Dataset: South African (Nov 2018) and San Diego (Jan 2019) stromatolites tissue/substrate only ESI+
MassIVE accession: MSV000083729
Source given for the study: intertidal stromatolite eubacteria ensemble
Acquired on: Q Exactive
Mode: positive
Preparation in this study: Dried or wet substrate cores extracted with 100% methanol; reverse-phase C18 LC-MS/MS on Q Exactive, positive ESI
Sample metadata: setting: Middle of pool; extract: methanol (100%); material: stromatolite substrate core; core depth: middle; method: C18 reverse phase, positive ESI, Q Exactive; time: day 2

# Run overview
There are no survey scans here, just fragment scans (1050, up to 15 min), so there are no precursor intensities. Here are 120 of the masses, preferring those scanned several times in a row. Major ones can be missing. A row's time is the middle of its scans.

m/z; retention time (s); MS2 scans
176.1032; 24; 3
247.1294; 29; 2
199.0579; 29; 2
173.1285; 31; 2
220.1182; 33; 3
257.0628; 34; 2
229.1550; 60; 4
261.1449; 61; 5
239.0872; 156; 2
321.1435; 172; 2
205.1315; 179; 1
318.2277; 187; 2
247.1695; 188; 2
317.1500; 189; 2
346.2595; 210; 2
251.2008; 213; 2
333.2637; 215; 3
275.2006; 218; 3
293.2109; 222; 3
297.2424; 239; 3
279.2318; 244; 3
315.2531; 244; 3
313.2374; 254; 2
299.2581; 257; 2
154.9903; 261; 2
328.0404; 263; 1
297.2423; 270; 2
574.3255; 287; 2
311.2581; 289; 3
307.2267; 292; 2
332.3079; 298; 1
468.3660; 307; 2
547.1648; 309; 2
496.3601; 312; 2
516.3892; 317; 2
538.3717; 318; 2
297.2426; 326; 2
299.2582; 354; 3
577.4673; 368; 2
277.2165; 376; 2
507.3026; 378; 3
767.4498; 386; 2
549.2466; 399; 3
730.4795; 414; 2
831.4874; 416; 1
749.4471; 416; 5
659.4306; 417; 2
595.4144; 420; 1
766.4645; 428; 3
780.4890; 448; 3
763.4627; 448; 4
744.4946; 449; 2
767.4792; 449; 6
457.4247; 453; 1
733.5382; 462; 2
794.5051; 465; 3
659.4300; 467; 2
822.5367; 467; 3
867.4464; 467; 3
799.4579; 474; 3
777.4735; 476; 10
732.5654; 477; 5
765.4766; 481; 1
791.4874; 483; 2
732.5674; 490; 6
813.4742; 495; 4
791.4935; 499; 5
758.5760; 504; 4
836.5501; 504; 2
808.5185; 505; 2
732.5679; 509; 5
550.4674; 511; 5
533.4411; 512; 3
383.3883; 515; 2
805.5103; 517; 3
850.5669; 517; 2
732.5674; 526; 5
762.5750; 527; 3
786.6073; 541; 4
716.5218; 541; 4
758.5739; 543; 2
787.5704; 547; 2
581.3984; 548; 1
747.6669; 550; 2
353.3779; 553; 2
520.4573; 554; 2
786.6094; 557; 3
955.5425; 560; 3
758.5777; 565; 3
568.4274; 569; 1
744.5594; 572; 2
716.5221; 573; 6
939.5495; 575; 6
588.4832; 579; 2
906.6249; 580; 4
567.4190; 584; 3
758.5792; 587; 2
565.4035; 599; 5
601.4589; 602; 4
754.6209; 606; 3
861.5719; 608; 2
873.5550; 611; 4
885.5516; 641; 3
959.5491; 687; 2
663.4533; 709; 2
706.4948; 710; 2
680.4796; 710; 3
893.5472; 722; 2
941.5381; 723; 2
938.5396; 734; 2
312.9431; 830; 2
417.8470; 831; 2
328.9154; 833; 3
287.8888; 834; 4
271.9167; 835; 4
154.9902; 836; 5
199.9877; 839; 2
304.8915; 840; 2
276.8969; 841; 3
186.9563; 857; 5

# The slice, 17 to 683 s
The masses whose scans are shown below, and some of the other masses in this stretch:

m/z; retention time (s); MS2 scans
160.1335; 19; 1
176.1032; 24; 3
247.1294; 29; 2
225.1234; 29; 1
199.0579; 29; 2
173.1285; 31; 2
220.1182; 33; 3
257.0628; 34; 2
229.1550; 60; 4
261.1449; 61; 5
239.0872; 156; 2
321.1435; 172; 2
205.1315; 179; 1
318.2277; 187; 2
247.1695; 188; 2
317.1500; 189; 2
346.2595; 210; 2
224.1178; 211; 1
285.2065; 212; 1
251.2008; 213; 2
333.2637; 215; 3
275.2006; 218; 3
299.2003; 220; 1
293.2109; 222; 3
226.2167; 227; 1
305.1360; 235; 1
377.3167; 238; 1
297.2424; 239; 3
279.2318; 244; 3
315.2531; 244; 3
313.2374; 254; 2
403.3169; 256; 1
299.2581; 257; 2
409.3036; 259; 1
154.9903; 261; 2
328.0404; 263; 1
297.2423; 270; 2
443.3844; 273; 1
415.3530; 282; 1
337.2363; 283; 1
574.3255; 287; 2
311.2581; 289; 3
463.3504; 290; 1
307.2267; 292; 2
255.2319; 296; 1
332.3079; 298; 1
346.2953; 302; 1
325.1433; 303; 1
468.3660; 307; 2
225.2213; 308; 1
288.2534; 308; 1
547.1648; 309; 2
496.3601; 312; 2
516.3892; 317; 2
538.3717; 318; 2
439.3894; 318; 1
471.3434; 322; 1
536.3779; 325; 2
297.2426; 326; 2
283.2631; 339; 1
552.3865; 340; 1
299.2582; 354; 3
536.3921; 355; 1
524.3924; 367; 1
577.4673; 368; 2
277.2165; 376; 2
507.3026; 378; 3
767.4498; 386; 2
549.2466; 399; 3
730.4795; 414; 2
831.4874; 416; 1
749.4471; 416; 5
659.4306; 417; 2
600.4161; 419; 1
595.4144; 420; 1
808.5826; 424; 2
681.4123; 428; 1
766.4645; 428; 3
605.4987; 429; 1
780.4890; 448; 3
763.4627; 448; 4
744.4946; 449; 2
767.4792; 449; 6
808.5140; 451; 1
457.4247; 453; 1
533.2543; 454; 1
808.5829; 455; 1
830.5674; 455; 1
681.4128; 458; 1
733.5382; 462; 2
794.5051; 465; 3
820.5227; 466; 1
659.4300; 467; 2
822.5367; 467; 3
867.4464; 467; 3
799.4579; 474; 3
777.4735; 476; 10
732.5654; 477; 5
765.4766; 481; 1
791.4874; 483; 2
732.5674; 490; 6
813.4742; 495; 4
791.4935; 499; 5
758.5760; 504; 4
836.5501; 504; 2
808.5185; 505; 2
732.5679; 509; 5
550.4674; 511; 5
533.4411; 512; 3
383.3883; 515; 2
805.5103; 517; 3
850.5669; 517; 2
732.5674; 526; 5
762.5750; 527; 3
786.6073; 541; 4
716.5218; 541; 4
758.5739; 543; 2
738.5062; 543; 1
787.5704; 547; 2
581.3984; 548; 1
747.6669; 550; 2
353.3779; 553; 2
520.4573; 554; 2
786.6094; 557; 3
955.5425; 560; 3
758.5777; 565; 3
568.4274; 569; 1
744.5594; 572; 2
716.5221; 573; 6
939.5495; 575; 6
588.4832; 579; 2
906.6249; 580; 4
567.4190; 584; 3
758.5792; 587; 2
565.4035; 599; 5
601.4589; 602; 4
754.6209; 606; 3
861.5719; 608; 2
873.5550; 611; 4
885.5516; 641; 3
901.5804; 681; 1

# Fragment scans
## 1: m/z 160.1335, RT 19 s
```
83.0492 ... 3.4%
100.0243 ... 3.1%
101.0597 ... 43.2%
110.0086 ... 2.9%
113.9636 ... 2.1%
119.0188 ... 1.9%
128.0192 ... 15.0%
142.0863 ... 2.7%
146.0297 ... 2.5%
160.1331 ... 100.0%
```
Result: Composition C8H18NO2+; not identified further. Estimated probability 0.92.
Fragment ions: m/z 160.1331 C8H18NO2+ precursor | m/z 101.0597 C5H9O2+ (loss of C3H9N) | m/z 83.0492 C5H7O+

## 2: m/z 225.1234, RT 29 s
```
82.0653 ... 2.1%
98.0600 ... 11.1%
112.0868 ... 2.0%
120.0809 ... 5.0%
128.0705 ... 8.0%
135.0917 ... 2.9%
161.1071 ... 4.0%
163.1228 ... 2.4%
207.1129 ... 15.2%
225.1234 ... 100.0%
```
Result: Composition C11H17N2O3+; not identified further. Estimated probability 0.99.
Fragment ions: m/z 225.1234 C11H17N2O3+ precursor | m/z 207.1129 C11H15N2O2+ (loss of H2O) | m/z 163.1228 C10H15N2+ (loss of CH2O3) | m/z 161.1071 C10H13N2+ (loss of CH2O2 + H2O) | m/z 135.0917 C8H11N2+ (loss of C3H6O3) | m/z 128.0705 C6H10NO2+ (loss of C5H7NO) | m/z 120.0809 C8H10N+ | m/z 98.0600 C5H8NO+ | m/z 82.0653 C5H8N+

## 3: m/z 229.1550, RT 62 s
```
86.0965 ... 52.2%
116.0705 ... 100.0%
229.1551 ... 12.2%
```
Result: C11H21N2O3+; most likely C11H20N2O3 as [M+H]+. No structure assigned. Estimated probability 1.00.
Ranked candidates for C11H20N2O3 [M+H]+: H-Ile-Pro-OH, CCC(C)C(N)C(=O)N1CCCC1C(=O)O, p=0.15 | Leucylproline, CC(C)CC(N)C(=O)N1CCCC1C(=O)O, p=0.14 | something else, p=0.71
Fragment ions: m/z 229.1551 C11H21N2O3+ precursor | m/z 116.0705 C5H10NO2+ | m/z 86.0965 C5H12N+

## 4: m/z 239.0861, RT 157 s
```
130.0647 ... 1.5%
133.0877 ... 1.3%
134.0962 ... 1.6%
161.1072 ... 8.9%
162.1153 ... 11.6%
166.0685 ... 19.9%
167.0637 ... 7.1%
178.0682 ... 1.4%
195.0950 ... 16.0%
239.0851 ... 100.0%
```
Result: Composition C11H15N2O2S+; not identified further. Estimated probability 0.96.
Fragment ions: m/z 239.0851 C11H15N2O2S+ precursor | m/z 195.0950 C10H15N2S+ (loss of CO2) | m/z 178.0682 C10H12NS+ (loss of CH3NO2) | m/z 167.0637 C8H11N2S+ (loss of C3H4O2) | m/z 166.0685 C9H12NS+ (loss of C2H3NO2) | m/z 162.1153 C10H14N2+• | m/z 161.1072 C10H13N2+ (loss of CH2O2S) | m/z 134.0962 C9H12N+ | m/z 130.0647 C9H8N+

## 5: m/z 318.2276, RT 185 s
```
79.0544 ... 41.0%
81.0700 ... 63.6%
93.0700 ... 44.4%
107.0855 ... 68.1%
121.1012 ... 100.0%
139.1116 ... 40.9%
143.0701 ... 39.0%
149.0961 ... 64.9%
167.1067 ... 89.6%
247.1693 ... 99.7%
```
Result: Composition C16H32NO5+; not identified further. Estimated probability 0.98.
Fragment ions: m/z 247.1693 C16H23O2+ | m/z 167.1067 C10H15O2+ | m/z 149.0961 C10H13O+ | m/z 143.0701 C7H11O3+ | m/z 139.1116 C9H15O+ | m/z 121.1012 C9H13+ | m/z 107.0855 C8H11+ | m/z 93.0700 C7H9+ | m/z 81.0700 C6H9+ | m/z 79.0544 C6H7+

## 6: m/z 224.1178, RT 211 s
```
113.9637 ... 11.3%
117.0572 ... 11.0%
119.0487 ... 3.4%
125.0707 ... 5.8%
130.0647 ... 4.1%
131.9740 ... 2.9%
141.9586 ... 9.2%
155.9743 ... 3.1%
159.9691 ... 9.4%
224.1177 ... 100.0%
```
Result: Ion formula probably C14H14N3+. The call may need more than this one scan.

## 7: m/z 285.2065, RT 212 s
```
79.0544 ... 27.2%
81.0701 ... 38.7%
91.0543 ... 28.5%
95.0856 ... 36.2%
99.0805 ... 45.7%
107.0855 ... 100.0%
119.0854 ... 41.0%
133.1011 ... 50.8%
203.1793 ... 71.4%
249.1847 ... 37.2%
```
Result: C16H29O4+; most likely C16H28O4 as [M+H]+. No structure assigned. Estimated probability 0.80.
Fragment ions: m/z 249.1847 C16H25O2+ (loss of 2 H2O) | m/z 203.1793 C15H23+ | m/z 133.1011 C10H13+ | m/z 119.0854 C9H11+ | m/z 107.0855 C8H11+ | m/z 99.0805 C6H11O+ | m/z 95.0856 C7H11+ | m/z 91.0543 C7H7+ | m/z 81.0701 C6H9+ | m/z 79.0544 C6H7+

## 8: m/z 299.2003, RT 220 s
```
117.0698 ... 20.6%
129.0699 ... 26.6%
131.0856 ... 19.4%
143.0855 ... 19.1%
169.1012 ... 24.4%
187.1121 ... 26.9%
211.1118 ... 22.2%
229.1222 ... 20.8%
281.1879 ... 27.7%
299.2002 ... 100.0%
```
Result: Composition C20H27O2+; not identified further. Estimated probability 0.99.
Fragment ions: m/z 299.2002 C20H27O2+ precursor | m/z 229.1222 C15H17O2+ (loss of C5H10) | m/z 211.1118 C15H15O+ (loss of C5H12O) | m/z 187.1121 C13H15O+ | m/z 169.1012 C13H13+ | m/z 143.0855 C11H11+ | m/z 131.0856 C10H11+ | m/z 129.0699 C10H9+ | m/z 117.0698 C9H9+

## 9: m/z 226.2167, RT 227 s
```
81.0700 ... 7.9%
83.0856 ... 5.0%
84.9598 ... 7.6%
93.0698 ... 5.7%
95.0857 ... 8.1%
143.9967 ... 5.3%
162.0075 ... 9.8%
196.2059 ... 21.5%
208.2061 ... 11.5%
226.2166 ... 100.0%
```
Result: Composition C14H28NO+; not identified further. Estimated probability 1.00.
Fragment ions: m/z 226.2166 C14H28NO+ precursor | m/z 208.2061 C14H26N+ (loss of H2O) | m/z 196.2059 C13H26N+ (loss of CH2O) | m/z 95.0857 C7H11+ | m/z 93.0698 C7H9+ | m/z 83.0856 C6H11+ | m/z 81.0700 C6H9+

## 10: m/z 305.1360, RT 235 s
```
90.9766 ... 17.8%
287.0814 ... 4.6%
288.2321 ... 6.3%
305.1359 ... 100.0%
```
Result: Ion formula probably C15H22NaO5+. Another ion of the same compound would help confirm this.

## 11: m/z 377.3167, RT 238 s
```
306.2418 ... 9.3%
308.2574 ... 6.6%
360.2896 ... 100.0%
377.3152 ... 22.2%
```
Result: Composition C23H41N2O2+; not identified further. Estimated probability 1.00.
Fragment ions: m/z 377.3152 C23H41N2O2+ precursor | m/z 360.2896 C23H38NO2+ (loss of NH3) | m/z 308.2574 C19H34NO2+ (loss of C4H7N) | m/z 306.2418 C19H32NO2+ (loss of C4H9N)

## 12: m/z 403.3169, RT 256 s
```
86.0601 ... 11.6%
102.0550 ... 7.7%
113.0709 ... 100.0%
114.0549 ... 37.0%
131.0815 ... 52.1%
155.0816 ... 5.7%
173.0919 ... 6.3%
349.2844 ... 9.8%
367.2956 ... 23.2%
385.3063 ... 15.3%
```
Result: C21H43N2O5+; most likely C21H42N2O5 as [M+H]+. No structure assigned. Estimated probability 0.98. Likely class: Carboxylic acids and derivatives.
Fragment ions: m/z 385.3063 C21H41N2O4+ (loss of H2O) | m/z 367.2956 C21H39N2O3+ (loss of 2 H2O) | m/z 349.2844 C21H37N2O2+ (loss of 3 H2O) | m/z 173.0919 C7H13N2O3+ | m/z 155.0816 C7H11N2O2+ | m/z 131.0815 C5H11N2O2+ | m/z 114.0549 C5H8NO2+ | m/z 113.0709 C5H9N2O+ | m/z 102.0550 C4H8NO2+ | m/z 86.0601 C4H8NO+

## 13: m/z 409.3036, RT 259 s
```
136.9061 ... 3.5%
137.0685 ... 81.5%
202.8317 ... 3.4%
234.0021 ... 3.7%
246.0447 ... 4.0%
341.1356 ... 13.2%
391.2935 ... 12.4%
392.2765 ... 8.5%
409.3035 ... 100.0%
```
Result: C21H42N2NaO4+; most likely C21H42N2O4 as [M+Na]+. No structure assigned. Estimated probability 0.97.
Fragment ions: m/z 409.3035 C21H42N2NaO4+ precursor | m/z 392.2765 C21H39NNaO4+ (loss of NH3) | m/z 391.2935 C21H40N2NaO3+ (loss of H2O) | m/z 137.0685 C5H10N2NaO+

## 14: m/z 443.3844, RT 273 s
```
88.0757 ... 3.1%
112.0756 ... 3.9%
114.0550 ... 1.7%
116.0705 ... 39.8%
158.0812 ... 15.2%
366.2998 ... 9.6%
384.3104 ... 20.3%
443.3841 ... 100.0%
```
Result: Formula only (level 4): C25H50N2O4, [M+H]+.
Fragment ions: m/z 443.3841 C25H51N2O4+ precursor | m/z 384.3104 C22H42NO4+ (loss of C3H9N) | m/z 366.2998 C22H40NO3+ | m/z 158.0812 C7H12NO3+ | m/z 116.0705 C5H10NO2+ | m/z 114.0550 C5H8NO2+ | m/z 112.0756 C6H10NO+ | m/z 88.0757 C4H10NO+

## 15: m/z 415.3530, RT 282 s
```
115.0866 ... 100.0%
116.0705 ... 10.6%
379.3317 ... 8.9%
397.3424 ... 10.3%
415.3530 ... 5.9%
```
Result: Level 3: related to the [M+H]+ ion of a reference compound, CCCCCCCCCCCCCCCCCC(=O)NC(CCCN)C(=O)O, with +O (+15.9949 Da). So [M+H]+ of C23H46N2O4. Probably an extra oxygen (hydroxylated or oxidized form); the site is not known. Treat the relationship as a lead only.
Fragment ions: m/z 415.3530 C23H47N2O4+ precursor | m/z 397.3424 C23H45N2O3+ (loss of H2O) | m/z 379.3317 C23H43N2O2+ (loss of 2 H2O) | m/z 116.0705 C5H10NO2+ | m/z 115.0866 C5H11N2O+

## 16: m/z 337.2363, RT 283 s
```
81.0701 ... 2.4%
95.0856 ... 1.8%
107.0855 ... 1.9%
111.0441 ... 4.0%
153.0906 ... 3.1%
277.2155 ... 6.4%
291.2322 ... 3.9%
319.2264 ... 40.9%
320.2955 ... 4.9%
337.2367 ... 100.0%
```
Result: Ion formula probably C20H33O4+. Estimated probability 0.74.
Fragment ions: m/z 337.2367 C20H33O4+ precursor | m/z 319.2264 C20H31O3+ (loss of H2O) | m/z 291.2322 C19H31O2+ (loss of CH2O2) | m/z 277.2155 C18H29O2+ (loss of C2H4O2) | m/z 153.0906 C9H13O2+ | m/z 111.0441 C6H7O2+ | m/z 107.0855 C8H11+ | m/z 95.0856 C7H11+ | m/z 81.0701 C6H9+

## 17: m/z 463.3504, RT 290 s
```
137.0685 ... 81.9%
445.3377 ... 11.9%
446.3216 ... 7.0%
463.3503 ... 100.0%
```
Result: C25H48N2NaO4+; most likely C25H48N2O4 as [M+Na]+. No structure assigned. Another ion of the same compound would help confirm this. Estimated probability 0.91.
Fragment ions: m/z 463.3503 C25H48N2NaO4+ precursor | m/z 137.0685 C5H10N2NaO+

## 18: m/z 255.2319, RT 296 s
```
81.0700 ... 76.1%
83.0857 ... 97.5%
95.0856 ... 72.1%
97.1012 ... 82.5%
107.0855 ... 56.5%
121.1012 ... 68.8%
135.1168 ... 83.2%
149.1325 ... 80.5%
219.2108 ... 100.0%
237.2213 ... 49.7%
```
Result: Composition C16H31O2+; not identified further. Estimated probability 1.00. Likely class: Fatty Acyls.
Fragment ions: m/z 237.2213 C16H29O+ (loss of H2O) | m/z 219.2108 C16H27+ (loss of 2 H2O) | m/z 135.1168 C10H15+ | m/z 121.1012 C9H13+ | m/z 107.0855 C8H11+ | m/z 97.1012 C7H13+ | m/z 95.0856 C7H11+ | m/z 83.0857 C6H11+ | m/z 81.0700 C6H9+

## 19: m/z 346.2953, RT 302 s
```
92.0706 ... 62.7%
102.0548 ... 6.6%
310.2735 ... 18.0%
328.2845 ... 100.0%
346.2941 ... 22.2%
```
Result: C19H40NO4+; most likely C19H39NO4 as [M+H]+. No structure assigned. Estimated probability 1.00.
Ranked candidates for C19H39NO4 [M+H]+: CCCCCCCCCCCCCCC(O)C(=O)NC(CO)CO (in silico), p=0.14 | something else, p=0.86
Fragment ions: m/z 346.2941 C19H40NO4+ precursor | m/z 328.2845 C19H38NO3+ (loss of H2O) | m/z 310.2735 C19H36NO2+ (loss of 2 H2O) | m/z 102.0548 C4H8NO2+ | m/z 92.0706 C3H10NO2+

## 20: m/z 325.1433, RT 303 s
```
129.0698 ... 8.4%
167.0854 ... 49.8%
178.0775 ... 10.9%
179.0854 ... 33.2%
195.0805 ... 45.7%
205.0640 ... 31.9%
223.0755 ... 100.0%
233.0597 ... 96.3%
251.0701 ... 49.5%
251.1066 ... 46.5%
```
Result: C20H21O4+; most likely C20H20O4 as [M+H]+. No structure assigned. Estimated probability 0.97.
Ranked candidates for C20H20O4 [M+H]+: diethyl (E)-2,3-diphenylbut-2-enedioate, CCOC(=O)C(=C(C(=O)OCC)c1ccccc1)c1ccccc1, p=0.34 | something else, p=0.66
Fragment ions: m/z 251.1066 C17H15O2+ (loss of C3H6O2) | m/z 251.0701 C16H11O3+ (loss of C4H10O) | m/z 223.0755 C15H11O2+ | m/z 205.0640 C15H9O+ | m/z 195.0805 C14H11O+ | m/z 179.0854 C14H11+ | m/z 178.0775 C14H10+• | m/z 167.0854 C13H11+ | m/z 129.0698 C10H9+

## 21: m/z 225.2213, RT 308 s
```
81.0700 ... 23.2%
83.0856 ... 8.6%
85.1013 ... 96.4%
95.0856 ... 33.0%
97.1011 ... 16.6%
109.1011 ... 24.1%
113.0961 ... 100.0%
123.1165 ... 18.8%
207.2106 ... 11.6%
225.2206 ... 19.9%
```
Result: Composition C15H29O+; not identified further. Estimated probability 0.99.
Fragment ions: m/z 225.2206 C15H29O+ precursor | m/z 207.2106 C15H27+ (loss of H2O) | m/z 123.1165 C9H15+ | m/z 113.0961 C7H13O+ | m/z 109.1011 C8H13+ | m/z 97.1011 C7H13+ | m/z 95.0856 C7H11+ | m/z 85.1013 C6H13+ | m/z 83.0856 C6H11+ | m/z 81.0700 C6H9+

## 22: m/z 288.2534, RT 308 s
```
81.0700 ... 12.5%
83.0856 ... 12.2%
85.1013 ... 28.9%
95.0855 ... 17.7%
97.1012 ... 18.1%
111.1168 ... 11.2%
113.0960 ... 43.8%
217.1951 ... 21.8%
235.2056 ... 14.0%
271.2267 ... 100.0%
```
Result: Composition C16H34NO3+; not identified further. Estimated probability 0.99. Likely class: Fatty Acyls.
Fragment ions: m/z 271.2267 C16H31O3+ (loss of NH3) | m/z 235.2056 C16H27O+ (loss of 2 H2O + NH3) | m/z 217.1951 C16H25+ | m/z 113.0960 C7H13O+ | m/z 111.1168 C8H15+ | m/z 97.1012 C7H13+ | m/z 95.0855 C7H11+ | m/z 85.1013 C6H13+ | m/z 83.0856 C6H11+ | m/z 81.0700 C6H9+

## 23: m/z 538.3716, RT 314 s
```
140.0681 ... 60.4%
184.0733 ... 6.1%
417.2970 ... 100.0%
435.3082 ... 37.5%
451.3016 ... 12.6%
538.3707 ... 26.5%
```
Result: Ion formula probably C28H53NNaO7+. This scan alone may not settle the call. Estimated probability 0.75.
Fragment ions: m/z 538.3707 C28H53NNaO7+ precursor | m/z 451.3016 C24H44NaO6+ (loss of C4H9NO) | m/z 435.3082 C24H44NaO5+ | m/z 417.2970 C24H42NaO4+ | m/z 140.0681 C5H11NNaO2+

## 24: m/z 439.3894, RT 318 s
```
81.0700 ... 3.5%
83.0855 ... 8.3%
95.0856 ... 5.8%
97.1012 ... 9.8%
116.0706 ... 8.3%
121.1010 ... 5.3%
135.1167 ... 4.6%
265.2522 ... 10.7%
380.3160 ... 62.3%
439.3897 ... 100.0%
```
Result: Ion formula probably C26H51N2O3+. Estimated probability 0.66.
Fragment ions: m/z 439.3897 C26H51N2O3+ precursor | m/z 380.3160 C23H42NO3+ (loss of C3H9N) | m/z 265.2522 C18H33O+ | m/z 135.1167 C10H15+ | m/z 121.1010 C9H13+ | m/z 116.0706 C5H10NO2+ | m/z 97.1012 C7H13+ | m/z 95.0856 C7H11+ | m/z 83.0855 C6H11+ | m/z 81.0700 C6H9+

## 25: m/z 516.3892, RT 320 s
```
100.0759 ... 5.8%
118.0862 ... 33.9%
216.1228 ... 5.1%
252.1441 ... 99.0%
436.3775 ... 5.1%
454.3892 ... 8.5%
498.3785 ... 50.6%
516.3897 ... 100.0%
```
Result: Tentatively LDGCC 18:1, CCCCCCCCC=CCCCCCCCC(=O)OCC(O)COC(OCC[N+](C)(C)C)C(=O)[O-] or a related isomer (C28H53NO7, [M+H]+). Estimated probability 0.70.
Ranked candidates for C28H53NO7 [M+H]+: LDGCC 18:1, CCCCCCCCC=CCCCCCCCC(=O)OCC(O)COC(OCC[N+](C)(C)C)C(=O)[O-], p=0.28 | something else, p=0.72
Fragment ions: m/z 516.3897 C28H54NO7+ precursor | m/z 498.3785 C28H52NO6+ (loss of H2O) | m/z 454.3892 C27H52NO4+ (loss of CH2O3) | m/z 436.3775 C27H50NO3+ (loss of CH4O4) | m/z 252.1441 C10H22NO6+ | m/z 216.1228 C10H18NO4+ | m/z 118.0862 C5H12NO2+ | m/z 100.0759 C5H10NO+

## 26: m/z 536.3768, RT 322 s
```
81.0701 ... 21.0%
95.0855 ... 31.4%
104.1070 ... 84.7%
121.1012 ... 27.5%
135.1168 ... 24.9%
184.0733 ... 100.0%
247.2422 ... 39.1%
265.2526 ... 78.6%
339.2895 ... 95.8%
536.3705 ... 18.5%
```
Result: Ranked ion formulas (unconfirmed): C31H54NO4S+, score 0.53. If right, neutral C31H53NO4S, [M+H]+. Assuming C31H54NO4S+: peaks explained: 339.2895 C21H39O3+, 265.2526 C18H33O+, 247.2422 C18H31+, 135.1168 C10H15+, 121.1012 C9H13+, 104.1070 C5H14NO+, 95.0855 C7H11+, 81.0701 C6H9+. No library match.

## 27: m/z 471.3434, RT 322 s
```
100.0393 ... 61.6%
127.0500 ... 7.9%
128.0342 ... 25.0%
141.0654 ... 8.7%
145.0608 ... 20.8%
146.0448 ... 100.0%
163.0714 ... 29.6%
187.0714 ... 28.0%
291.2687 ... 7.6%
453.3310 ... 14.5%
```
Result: C25H47N2O6+; most likely C25H46N2O6 as [M+H]+. No structure assigned. Estimated probability 0.88. Likely class: Carboxylic acids and derivatives.
Fragment ions: m/z 453.3310 C25H45N2O5+ (loss of H2O) | m/z 291.2687 C20H35O+ | m/z 187.0714 C7H11N2O4+ | m/z 163.0714 C5H11N2O4+ | m/z 146.0448 C5H8NO4+ | m/z 145.0608 C5H9N2O3+ | m/z 141.0654 C6H9N2O2+ | m/z 128.0342 C5H6NO3+ | m/z 127.0500 C5H7N2O2+ | m/z 100.0393 C4H6NO2+

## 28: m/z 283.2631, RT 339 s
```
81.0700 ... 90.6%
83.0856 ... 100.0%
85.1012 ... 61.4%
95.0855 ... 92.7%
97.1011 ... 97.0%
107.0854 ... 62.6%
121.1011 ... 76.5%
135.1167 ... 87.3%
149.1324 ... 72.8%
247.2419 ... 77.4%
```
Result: C18H35O2+; most likely C18H34O2 as [M+H]+. No structure assigned. Estimated probability 0.87. Likely class: Fatty Acyls.
Fragment ions: m/z 247.2419 C18H31+ (loss of 2 H2O) | m/z 149.1324 C11H17+ | m/z 135.1167 C10H15+ | m/z 121.1011 C9H13+ | m/z 107.0854 C8H11+ | m/z 97.1011 C7H13+ | m/z 95.0855 C7H11+ | m/z 85.1012 C6H13+ | m/z 83.0856 C6H11+ | m/z 81.0700 C6H9+

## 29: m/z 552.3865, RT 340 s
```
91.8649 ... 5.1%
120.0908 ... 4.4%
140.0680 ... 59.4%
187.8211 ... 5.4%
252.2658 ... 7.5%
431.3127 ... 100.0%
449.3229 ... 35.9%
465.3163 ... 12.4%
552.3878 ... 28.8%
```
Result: Ion formula probably C29H55NNaO7+. Estimated probability 0.50.
Fragment ions: m/z 552.3878 C29H55NNaO7+ precursor | m/z 449.3229 C25H46NaO5+ | m/z 431.3127 C25H44NaO4+ | m/z 140.0680 C5H11NNaO2+

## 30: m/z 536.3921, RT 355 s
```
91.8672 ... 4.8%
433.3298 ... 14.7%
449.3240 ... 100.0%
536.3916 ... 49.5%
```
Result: Ion formula probably C29H55NNaO6+. This scan alone may not settle the call. Estimated probability 0.72.
Fragment ions: m/z 536.3916 C29H55NNaO6+ precursor | m/z 449.3240 C25H46NaO5+ (loss of C4H9NO)

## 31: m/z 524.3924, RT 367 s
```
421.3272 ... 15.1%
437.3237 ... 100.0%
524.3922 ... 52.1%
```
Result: Ion formula probably C28H55NNaO6+. Estimated probability 0.74.
Fragment ions: m/z 524.3922 C28H55NNaO6+ precursor | m/z 437.3237 C24H46NaO5+ (loss of C4H9NO)

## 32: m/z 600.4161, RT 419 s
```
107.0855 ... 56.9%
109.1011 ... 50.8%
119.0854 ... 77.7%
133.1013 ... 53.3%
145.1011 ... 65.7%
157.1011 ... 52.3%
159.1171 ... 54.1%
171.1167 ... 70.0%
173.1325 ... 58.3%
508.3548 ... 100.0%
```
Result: Low-mass fragments fit 173.1325 C13H17+, 171.1167 C13H15+, 159.1171 C12H15+, 157.1011 C12H13+, 145.1011 C11H13+, 133.1013 C10H13+, 119.0854 C9H11+, 109.1011 C8H13+, 107.0855 C8H11+. No formula scored well. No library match.

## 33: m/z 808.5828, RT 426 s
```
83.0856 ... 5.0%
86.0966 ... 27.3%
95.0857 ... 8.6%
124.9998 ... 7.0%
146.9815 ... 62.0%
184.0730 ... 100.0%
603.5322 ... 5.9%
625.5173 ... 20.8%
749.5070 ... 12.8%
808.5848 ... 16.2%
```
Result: Ion formula probably C44H84NNaO8P+. Estimated probability 0.77. Likely class: Glycerophospholipids.
Fragment ions: m/z 808.5848 C44H84NNaO8P+ precursor | m/z 749.5070 C41H75NaO8P+ (loss of C3H9N) | m/z 603.5322 C37H72NaO4+ | m/z 146.9815 C2H5NaO4P+ | m/z 95.0857 C7H11+ | m/z 86.0966 C5H12N+ | m/z 83.0856 C6H11+

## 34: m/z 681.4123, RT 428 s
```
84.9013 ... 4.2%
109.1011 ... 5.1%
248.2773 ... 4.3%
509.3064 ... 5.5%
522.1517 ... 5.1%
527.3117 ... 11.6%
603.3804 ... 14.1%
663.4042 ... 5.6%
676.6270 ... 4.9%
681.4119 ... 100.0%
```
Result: Ion formula probably C42H58NaO6+. Estimated probability 0.72.
Fragment ions: m/z 681.4119 C42H58NaO6+ precursor | m/z 663.4042 C42H56NaO5+ (loss of H2O) | m/z 603.3804 C40H52NaO3+ (loss of C2H6O3) | m/z 527.3117 C33H44NaO4+ | m/z 509.3064 C35H41O3+ | m/z 109.1011 C8H13+

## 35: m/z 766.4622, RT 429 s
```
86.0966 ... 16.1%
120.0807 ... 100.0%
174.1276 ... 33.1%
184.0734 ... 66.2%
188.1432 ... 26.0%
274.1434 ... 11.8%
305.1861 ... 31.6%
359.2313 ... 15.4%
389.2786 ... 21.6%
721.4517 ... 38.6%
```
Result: Low-mass fragments fit 174.1276 C12H16N+, 120.0807 C8H10N+, 86.0966 C5H12N+. No formula scored well. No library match.

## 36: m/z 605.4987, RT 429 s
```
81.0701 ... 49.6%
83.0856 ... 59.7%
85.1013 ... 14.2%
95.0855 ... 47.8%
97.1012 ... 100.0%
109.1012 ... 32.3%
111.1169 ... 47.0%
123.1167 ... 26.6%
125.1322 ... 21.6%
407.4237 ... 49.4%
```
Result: Tentatively CC(O)CCCCCCCCCCCCCCCCCCCCCCCC(O)CCOC1OC(CO)C(O)C(O)C1O or a related isomer (C34H68O8, [M+H]+). Estimated probability 0.65. Likely class: Fatty Acyls.
Fragment ions: m/z 407.4237 C28H55O+ | m/z 125.1322 C9H17+ | m/z 123.1167 C9H15+ | m/z 111.1169 C8H15+ | m/z 109.1012 C8H13+ | m/z 97.1012 C7H13+ | m/z 95.0855 C7H11+ | m/z 85.1013 C6H13+ | m/z 83.0856 C6H11+ | m/z 81.0701 C6H9+

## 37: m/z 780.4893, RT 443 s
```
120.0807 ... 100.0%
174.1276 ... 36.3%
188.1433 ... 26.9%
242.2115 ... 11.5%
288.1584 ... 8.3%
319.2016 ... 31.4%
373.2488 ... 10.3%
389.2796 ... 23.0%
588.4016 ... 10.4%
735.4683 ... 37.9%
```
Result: C43H66N5O8+; most likely C43H62N4O8 as [M+NH4]+. No structure assigned. Estimated probability 0.84.
Fragment ions: m/z 735.4683 C42H63N4O7+ (loss of CH3NO) | m/z 588.4016 C33H54N3O6+ | m/z 389.2796 C23H37N2O3+ | m/z 373.2488 C22H33N2O3+ | m/z 319.2016 C18H27N2O3+ | m/z 242.2115 C14H28NO2+ | m/z 188.1433 C13H18N+ | m/z 174.1276 C12H16N+ | m/z 120.0807 C8H10N+

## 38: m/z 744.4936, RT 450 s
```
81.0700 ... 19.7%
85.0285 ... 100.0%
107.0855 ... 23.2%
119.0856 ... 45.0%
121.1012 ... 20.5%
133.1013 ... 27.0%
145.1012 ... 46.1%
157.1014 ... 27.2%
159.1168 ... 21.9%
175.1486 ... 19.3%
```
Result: Low-mass fragments fit 159.1168 C12H15+, 157.1014 C12H13+, 145.1012 C11H13+, 133.1013 C10H13+, 121.1012 C9H13+, 119.0856 C9H11+, 107.0855 C8H11+, 85.0285 C4H5O2+, 81.0700 C6H9+. No formula scored well. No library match.

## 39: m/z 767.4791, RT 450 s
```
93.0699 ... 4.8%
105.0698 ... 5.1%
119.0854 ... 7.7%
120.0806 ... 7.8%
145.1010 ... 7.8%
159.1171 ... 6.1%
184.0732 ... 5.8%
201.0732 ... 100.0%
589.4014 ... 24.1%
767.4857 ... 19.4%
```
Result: Low-mass fragments fit 159.1171 C12H15+, 145.1010 C11H13+, 120.0806 C8H10N+, 119.0854 C9H11+, 105.0698 C8H9+. No formula scored well. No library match.

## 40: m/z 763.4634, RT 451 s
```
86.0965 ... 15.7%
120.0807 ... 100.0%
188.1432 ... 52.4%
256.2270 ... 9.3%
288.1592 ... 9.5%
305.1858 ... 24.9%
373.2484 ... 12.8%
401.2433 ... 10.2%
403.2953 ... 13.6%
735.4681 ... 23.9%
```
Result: Elutes with scan 37, and the two masses fit one molecule, C43H62N4O8, as [M+NH4]+ there and [M+H]+ here. That would make the ion C43H63N4O8+.
Fragment ions: m/z 735.4681 C42H63N4O7+ (loss of CO) | m/z 403.2953 C24H39N2O3+ | m/z 401.2433 C23H33N2O4+ | m/z 373.2484 C22H33N2O3+ | m/z 305.1858 C17H25N2O3+ | m/z 288.1592 C17H22NO3+ | m/z 256.2270 C15H30NO2+ | m/z 188.1432 C13H18N+ | m/z 120.0807 C8H10N+ | m/z 86.0965 C5H12N+

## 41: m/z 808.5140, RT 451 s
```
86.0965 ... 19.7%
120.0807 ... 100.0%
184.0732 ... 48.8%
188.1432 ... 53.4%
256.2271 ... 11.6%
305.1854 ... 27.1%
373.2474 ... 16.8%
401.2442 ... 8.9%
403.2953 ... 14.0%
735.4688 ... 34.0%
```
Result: Tentatively the lipid PS 38:6 (C44H74NO10P, [M+H]+). This scan alone may not settle the call. Estimated probability 0.66.
Fragment ions: m/z 401.2442 C21H38O5P+ | m/z 256.2271 C15H30NO2+ | m/z 188.1432 C13H18N+ | m/z 184.0732 C5H15NO4P+ | m/z 120.0807 C8H10N+ | m/z 86.0965 C5H12N+

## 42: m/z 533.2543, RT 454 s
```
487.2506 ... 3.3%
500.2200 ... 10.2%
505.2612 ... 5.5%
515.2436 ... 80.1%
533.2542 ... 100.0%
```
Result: C33H33N4O3+; most likely C33H32N4O3 as [M+H]+. No structure assigned. Estimated probability 0.81. Likely class: Tetrapyrroles and derivatives.
Fragment ions: m/z 533.2542 C33H33N4O3+ precursor | m/z 515.2436 C33H31N4O2+ (loss of H2O) | m/z 505.2612 C32H33N4O2+ (loss of CO) | m/z 500.2200 C32H28N4O2+• | m/z 487.2506 C32H31N4O+ (loss of CH2O2)

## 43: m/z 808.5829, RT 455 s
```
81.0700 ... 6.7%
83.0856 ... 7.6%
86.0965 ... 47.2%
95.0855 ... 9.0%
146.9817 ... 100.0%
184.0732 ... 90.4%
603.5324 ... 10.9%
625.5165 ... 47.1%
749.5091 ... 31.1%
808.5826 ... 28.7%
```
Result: Ion formula probably C44H84NNaO8P+. Estimated probability 0.77. Likely class: Glycerophospholipids.
Fragment ions: m/z 808.5826 C44H84NNaO8P+ precursor | m/z 749.5091 C41H75NaO8P+ (loss of C3H9N) | m/z 603.5324 C37H72NaO4+ | m/z 146.9817 C2H5NaO4P+ | m/z 95.0855 C7H11+ | m/z 86.0965 C5H12N+ | m/z 83.0856 C6H11+ | m/z 81.0700 C6H9+

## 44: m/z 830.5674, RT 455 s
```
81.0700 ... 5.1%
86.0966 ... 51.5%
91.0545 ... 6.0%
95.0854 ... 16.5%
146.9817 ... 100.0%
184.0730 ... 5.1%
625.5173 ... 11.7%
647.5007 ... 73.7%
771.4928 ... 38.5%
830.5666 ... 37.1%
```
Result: C46H82NNaO8P+; most likely C46H82NO8P as [M+Na]+. No structure assigned. Estimated probability 0.75. Likely class: Glycerophospholipids.
Fragment ions: m/z 830.5666 C46H82NNaO8P+ precursor | m/z 771.4928 C43H73NaO8P+ (loss of C3H9N) | m/z 146.9817 C2H5NaO4P+ | m/z 95.0854 C7H11+ | m/z 91.0545 C7H7+ | m/z 86.0966 C5H12N+ | m/z 81.0700 C6H9+

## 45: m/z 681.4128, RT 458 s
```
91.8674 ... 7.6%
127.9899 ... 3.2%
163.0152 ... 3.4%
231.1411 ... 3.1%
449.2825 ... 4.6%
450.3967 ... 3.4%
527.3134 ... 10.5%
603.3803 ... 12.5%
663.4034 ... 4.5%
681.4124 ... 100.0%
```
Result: Ion formula probably C42H58NaO6+. Estimated probability 0.61.
Fragment ions: m/z 681.4124 C42H58NaO6+ precursor | m/z 663.4034 C42H56NaO5+ (loss of H2O) | m/z 603.3803 C40H52NaO3+ (loss of C2H6O3) | m/z 527.3134 C33H44NaO4+

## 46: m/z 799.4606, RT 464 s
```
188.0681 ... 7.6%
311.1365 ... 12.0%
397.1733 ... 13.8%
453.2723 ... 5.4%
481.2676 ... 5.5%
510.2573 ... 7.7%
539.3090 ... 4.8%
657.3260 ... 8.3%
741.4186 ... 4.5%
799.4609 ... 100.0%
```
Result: C44H64N4NaO8+; most likely C44H64N4O8 as [M+Na]+. No structure assigned. Another ion of the same compound would help confirm this. Estimated probability 0.76.
Fragment ions: m/z 799.4609 C44H64N4NaO8+ precursor | m/z 741.4186 C41H58N4NaO7+ (loss of C3H6O) | m/z 657.3260 C35H46N4NaO7+ | m/z 510.2573 C26H37N3NaO6+ | m/z 481.2676 C26H38N2NaO5+ | m/z 397.1733 C20H26N2NaO5+ | m/z 311.1365 C16H20N2NaO3+ | m/z 188.0681 C9H11NNaO2+

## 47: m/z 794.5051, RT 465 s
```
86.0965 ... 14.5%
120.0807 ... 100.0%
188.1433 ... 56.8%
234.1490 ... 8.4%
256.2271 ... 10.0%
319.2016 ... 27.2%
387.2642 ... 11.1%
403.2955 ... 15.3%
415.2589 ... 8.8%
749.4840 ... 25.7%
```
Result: C44H68N5O8+; most likely C44H64N4O8 as [M+NH4]+. No structure assigned. Estimated probability 0.76.
Fragment ions: m/z 749.4840 C43H65N4O7+ (loss of CH3NO) | m/z 415.2589 C24H35N2O4+ | m/z 403.2955 C24H39N2O3+ | m/z 387.2642 C23H35N2O3+ | m/z 319.2016 C18H27N2O3+ | m/z 256.2271 C15H30NO2+ | m/z 234.1490 C14H20NO2+ | m/z 188.1433 C13H18N+ | m/z 120.0807 C8H10N+ | m/z 86.0965 C5H12N+

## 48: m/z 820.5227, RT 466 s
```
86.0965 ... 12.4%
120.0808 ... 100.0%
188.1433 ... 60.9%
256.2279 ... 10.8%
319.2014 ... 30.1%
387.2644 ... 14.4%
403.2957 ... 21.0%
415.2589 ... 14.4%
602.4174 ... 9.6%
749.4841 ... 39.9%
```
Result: Ion formula probably C42H81KNNaO8P+. Another ion of the same compound would help confirm this. Estimated probability 0.60.
Fragment ions: m/z 749.4841 C39H76KNaO7P+ (loss of C3H5NO) | m/z 415.2589 C20H41NaO5P+ | m/z 319.2014 C14H33NaO4P+ | m/z 256.2279 C15H30NO2+ | m/z 188.1433 C13H18N+ | m/z 120.0808 C8H10N+ | m/z 86.0965 C5H12N+

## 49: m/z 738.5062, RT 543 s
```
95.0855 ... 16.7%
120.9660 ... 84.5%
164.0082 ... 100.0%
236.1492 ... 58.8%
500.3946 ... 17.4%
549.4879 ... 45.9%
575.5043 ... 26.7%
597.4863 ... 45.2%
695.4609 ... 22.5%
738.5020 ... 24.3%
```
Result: Probably PE 34:2, C39H74NO8P, as [M+Na]+. Another ion of the same compound would help confirm this. Estimated probability 0.72.
Fragment ions: m/z 738.5020 C39H74NNaO8P+ precursor | m/z 695.4609 C37H69NaO8P+ (loss of C2H5N) | m/z 575.5043 C37H67O4+ | m/z 549.4879 C35H65O4+ | m/z 236.1492 C10H22NO5+ | m/z 164.0082 C2H8NNaO4P+ | m/z 95.0855 C7H11+

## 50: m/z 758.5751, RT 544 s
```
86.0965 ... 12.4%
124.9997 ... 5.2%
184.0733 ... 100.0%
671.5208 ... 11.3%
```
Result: Low-mass fragments fit 86.0965 C5H12N+. Ranked ion formulas (unconfirmed): C40H81NNaO10+, score 0.36. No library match.

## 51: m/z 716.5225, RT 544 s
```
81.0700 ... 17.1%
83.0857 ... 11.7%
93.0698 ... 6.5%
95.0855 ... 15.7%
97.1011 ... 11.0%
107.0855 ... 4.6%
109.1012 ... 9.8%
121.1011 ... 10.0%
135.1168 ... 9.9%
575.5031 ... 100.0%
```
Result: Elutes with scan 49, and the two masses fit one molecule, C39H74NO8P, as [M+Na]+ there and [M+H]+ here. PE 34:2, C39H74NO8P, [M+H]+; phosphatidylethanolamine by its class-specific fragments. Sum composition; the individual chains are not resolved.
Fragment ions: m/z 575.5031 C37H67O4+ | m/z 135.1168 C10H15+ | m/z 121.1011 C9H13+ | m/z 109.1012 C8H13+ | m/z 107.0855 C8H11+ | m/z 97.1011 C7H13+ | m/z 95.0855 C7H11+ | m/z 93.0698 C7H9+ | m/z 83.0857 C6H11+ | m/z 81.0700 C6H9+

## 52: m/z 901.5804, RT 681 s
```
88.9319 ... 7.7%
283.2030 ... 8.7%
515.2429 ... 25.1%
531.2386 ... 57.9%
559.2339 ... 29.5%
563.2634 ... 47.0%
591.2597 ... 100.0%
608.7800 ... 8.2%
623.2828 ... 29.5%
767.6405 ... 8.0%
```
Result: C56H77N4O6+; most likely C56H76N4O6 as [M+H]+. No structure assigned. Estimated probability 0.90. Likely class: Tetrapyrroles and derivatives.
Fragment ions: m/z 591.2597 C35H35N4O5+ | m/z 563.2634 C34H35N4O4+ | m/z 559.2339 C34H31N4O4+ | m/z 531.2386 C33H31N4O3+

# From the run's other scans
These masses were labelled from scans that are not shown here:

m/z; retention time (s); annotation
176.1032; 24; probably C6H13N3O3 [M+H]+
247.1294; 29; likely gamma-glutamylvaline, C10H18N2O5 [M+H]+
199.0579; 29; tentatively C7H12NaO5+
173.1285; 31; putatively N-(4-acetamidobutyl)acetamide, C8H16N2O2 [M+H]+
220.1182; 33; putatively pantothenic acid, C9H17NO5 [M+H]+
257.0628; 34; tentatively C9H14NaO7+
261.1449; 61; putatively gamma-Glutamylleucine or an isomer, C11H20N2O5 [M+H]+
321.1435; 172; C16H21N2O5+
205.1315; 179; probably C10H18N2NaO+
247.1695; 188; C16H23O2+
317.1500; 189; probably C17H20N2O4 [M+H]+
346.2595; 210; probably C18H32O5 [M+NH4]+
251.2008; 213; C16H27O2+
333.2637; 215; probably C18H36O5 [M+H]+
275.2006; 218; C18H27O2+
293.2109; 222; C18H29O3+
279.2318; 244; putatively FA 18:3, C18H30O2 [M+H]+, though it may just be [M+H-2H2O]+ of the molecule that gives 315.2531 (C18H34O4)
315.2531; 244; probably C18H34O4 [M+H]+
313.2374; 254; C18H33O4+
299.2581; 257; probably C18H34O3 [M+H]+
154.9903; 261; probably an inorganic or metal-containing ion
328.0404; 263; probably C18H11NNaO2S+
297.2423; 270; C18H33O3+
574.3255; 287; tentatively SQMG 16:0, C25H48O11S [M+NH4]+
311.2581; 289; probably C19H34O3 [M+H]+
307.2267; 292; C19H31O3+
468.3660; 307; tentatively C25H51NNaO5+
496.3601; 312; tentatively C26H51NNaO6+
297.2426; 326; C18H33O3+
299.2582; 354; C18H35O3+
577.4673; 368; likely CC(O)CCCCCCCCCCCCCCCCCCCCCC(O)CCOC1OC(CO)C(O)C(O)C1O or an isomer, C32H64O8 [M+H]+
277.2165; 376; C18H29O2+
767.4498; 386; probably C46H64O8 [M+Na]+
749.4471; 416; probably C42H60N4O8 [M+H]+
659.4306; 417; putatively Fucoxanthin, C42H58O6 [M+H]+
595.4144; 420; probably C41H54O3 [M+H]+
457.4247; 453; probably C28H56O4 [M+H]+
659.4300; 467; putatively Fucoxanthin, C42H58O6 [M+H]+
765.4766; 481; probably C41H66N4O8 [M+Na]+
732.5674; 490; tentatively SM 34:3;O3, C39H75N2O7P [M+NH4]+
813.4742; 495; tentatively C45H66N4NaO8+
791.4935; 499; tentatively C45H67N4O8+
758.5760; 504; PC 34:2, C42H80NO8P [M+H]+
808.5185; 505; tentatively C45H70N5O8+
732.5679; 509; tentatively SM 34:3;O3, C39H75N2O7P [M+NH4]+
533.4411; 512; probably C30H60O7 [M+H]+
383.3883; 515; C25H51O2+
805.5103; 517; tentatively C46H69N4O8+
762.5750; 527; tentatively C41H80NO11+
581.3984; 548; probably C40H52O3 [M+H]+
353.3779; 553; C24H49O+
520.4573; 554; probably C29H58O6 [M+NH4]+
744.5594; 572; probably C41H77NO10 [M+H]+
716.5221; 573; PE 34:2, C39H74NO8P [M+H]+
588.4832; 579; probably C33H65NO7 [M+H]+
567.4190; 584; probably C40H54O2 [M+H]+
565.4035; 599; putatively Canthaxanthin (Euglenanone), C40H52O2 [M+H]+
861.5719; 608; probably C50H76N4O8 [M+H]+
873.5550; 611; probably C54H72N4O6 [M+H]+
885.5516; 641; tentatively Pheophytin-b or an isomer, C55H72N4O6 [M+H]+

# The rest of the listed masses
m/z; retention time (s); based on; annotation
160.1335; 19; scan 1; C8H18NO2+
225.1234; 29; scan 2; C11H17N2O3+
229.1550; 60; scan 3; probably C11H20N2O3 [M+H]+
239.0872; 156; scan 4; C11H15N2O2S+
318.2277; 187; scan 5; C16H32NO5+
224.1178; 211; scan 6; tentatively C14H14N3+
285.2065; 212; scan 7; probably C16H28O4 [M+H]+
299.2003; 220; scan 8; C20H27O2+
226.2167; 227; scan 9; C14H28NO+
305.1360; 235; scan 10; tentatively C15H22NaO5+
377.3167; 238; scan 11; C23H41N2O2+
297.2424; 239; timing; probably [M+H-H2O]+ of the molecule that gives 315.2531 (C18H34O4)
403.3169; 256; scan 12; probably C21H42N2O5 [M+H]+
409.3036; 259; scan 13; probably C21H42N2O4 [M+Na]+
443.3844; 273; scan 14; probably C25H50N2O4 [M+H]+
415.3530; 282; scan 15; probably C23H46N2O4 [M+H]+
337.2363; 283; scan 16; tentatively C20H33O4+
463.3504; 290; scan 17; probably C25H48N2O4 [M+Na]+
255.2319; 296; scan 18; C16H31O2+
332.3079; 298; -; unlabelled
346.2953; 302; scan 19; probably C19H39NO4 [M+H]+
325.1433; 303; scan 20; probably C20H20O4 [M+H]+
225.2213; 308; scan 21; C15H29O+
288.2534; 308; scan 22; C16H34NO3+
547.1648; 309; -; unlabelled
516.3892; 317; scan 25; tentatively LDGCC 18:1 or an isomer, C28H53NO7 [M+H]+
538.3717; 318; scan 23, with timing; probably [M+Na]+ of the molecule that gives 516.3892 (tentatively LDGCC 18:1 or an isomer)
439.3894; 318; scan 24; tentatively C26H51N2O3+
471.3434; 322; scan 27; probably C25H46N2O6 [M+H]+
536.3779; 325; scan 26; unlabelled
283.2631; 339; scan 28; probably C18H34O2 [M+H]+
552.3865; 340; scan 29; tentatively C29H55NNaO7+
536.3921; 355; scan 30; tentatively C29H55NNaO6+
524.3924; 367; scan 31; tentatively C28H55NNaO6+
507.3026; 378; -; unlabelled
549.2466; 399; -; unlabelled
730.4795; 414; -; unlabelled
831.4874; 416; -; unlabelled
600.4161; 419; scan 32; unlabelled
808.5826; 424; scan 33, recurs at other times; tentatively C44H84NNaO8P+ (perhaps background, or a peak's tail)
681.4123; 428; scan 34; tentatively C42H58NaO6+
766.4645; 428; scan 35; unlabelled
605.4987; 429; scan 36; tentatively CC(O)CCCCCCCCCCCCCCCCCCCCCCCC(O)CCOC1OC(CO)C(O)C(O)C1O or an isomer, C34H68O8 [M+H]+
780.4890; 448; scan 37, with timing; probably [M+NH4]+ of the molecule that gives 763.4627 (C43H62N4O8)
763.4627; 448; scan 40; probably C43H62N4O8 [M+H]+
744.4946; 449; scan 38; unlabelled
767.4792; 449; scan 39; unlabelled
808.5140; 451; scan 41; tentatively PS 38:6, C44H74NO10P [M+H]+
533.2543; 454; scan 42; probably C33H32N4O3 [M+H]+
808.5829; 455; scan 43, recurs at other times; tentatively C44H84NNaO8P+ (perhaps background, or a peak's tail)
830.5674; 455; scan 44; probably C46H82NO8P [M+Na]+
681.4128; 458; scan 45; tentatively C42H58NaO6+
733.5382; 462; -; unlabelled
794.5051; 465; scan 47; probably C44H64N4O8 [M+NH4]+
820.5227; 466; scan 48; tentatively C42H81KNNaO8P+
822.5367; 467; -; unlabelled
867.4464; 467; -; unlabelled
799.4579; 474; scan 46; probably C44H64N4O8 [M+Na]+
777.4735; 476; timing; probably [M+H]+ of the molecule that gives 799.4579 (C44H64N4O8)
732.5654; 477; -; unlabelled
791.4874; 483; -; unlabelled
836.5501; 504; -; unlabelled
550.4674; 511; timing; probably [M+NH4]+ of the molecule that gives 533.4411 (C30H60O7)
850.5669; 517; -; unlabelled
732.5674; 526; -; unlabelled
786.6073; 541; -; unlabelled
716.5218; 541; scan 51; PE 34:2, C39H74NO8P [M+H]+
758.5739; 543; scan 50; unlabelled
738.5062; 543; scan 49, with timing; probably [M+Na]+ of the molecule that gives 716.5218 (PE 34:2)
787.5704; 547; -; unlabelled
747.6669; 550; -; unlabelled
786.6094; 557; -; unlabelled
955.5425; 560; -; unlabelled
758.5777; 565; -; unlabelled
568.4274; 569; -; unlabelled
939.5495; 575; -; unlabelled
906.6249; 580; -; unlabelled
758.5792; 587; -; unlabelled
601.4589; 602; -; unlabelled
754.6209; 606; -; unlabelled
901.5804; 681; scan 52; probably C56H76N4O6 [M+H]+

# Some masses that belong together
- At 244 s, 2 masses probably come from one molecule, C18H34O4: 315.2531 [M+H]+ and 297.2424 [M+H-H2O]+.
- At 317 s, 2 masses probably come from one molecule, tentatively LDGCC 18:1 or an isomer (C28H53NO7): 516.3892 [M+H]+ and 538.3717 [M+Na]+.
- At 448 s, 2 masses probably come from one molecule, C43H62N4O8: 763.4627 [M+H]+ and 780.4890 [M+NH4]+.
- At 474 s, 2 masses probably come from one molecule, C44H64N4O8: 799.4579 [M+Na]+ and 777.4735 [M+H]+.
- At 512 s, 2 masses probably come from one molecule, C30H60O7: 533.4411 [M+H]+ and 550.4674 [M+NH4]+.
- At 541 s, 2 masses probably come from one molecule, PE 34:2 (C39H74NO8P): 716.5218 [M+H]+ and 738.5062 [M+Na]+.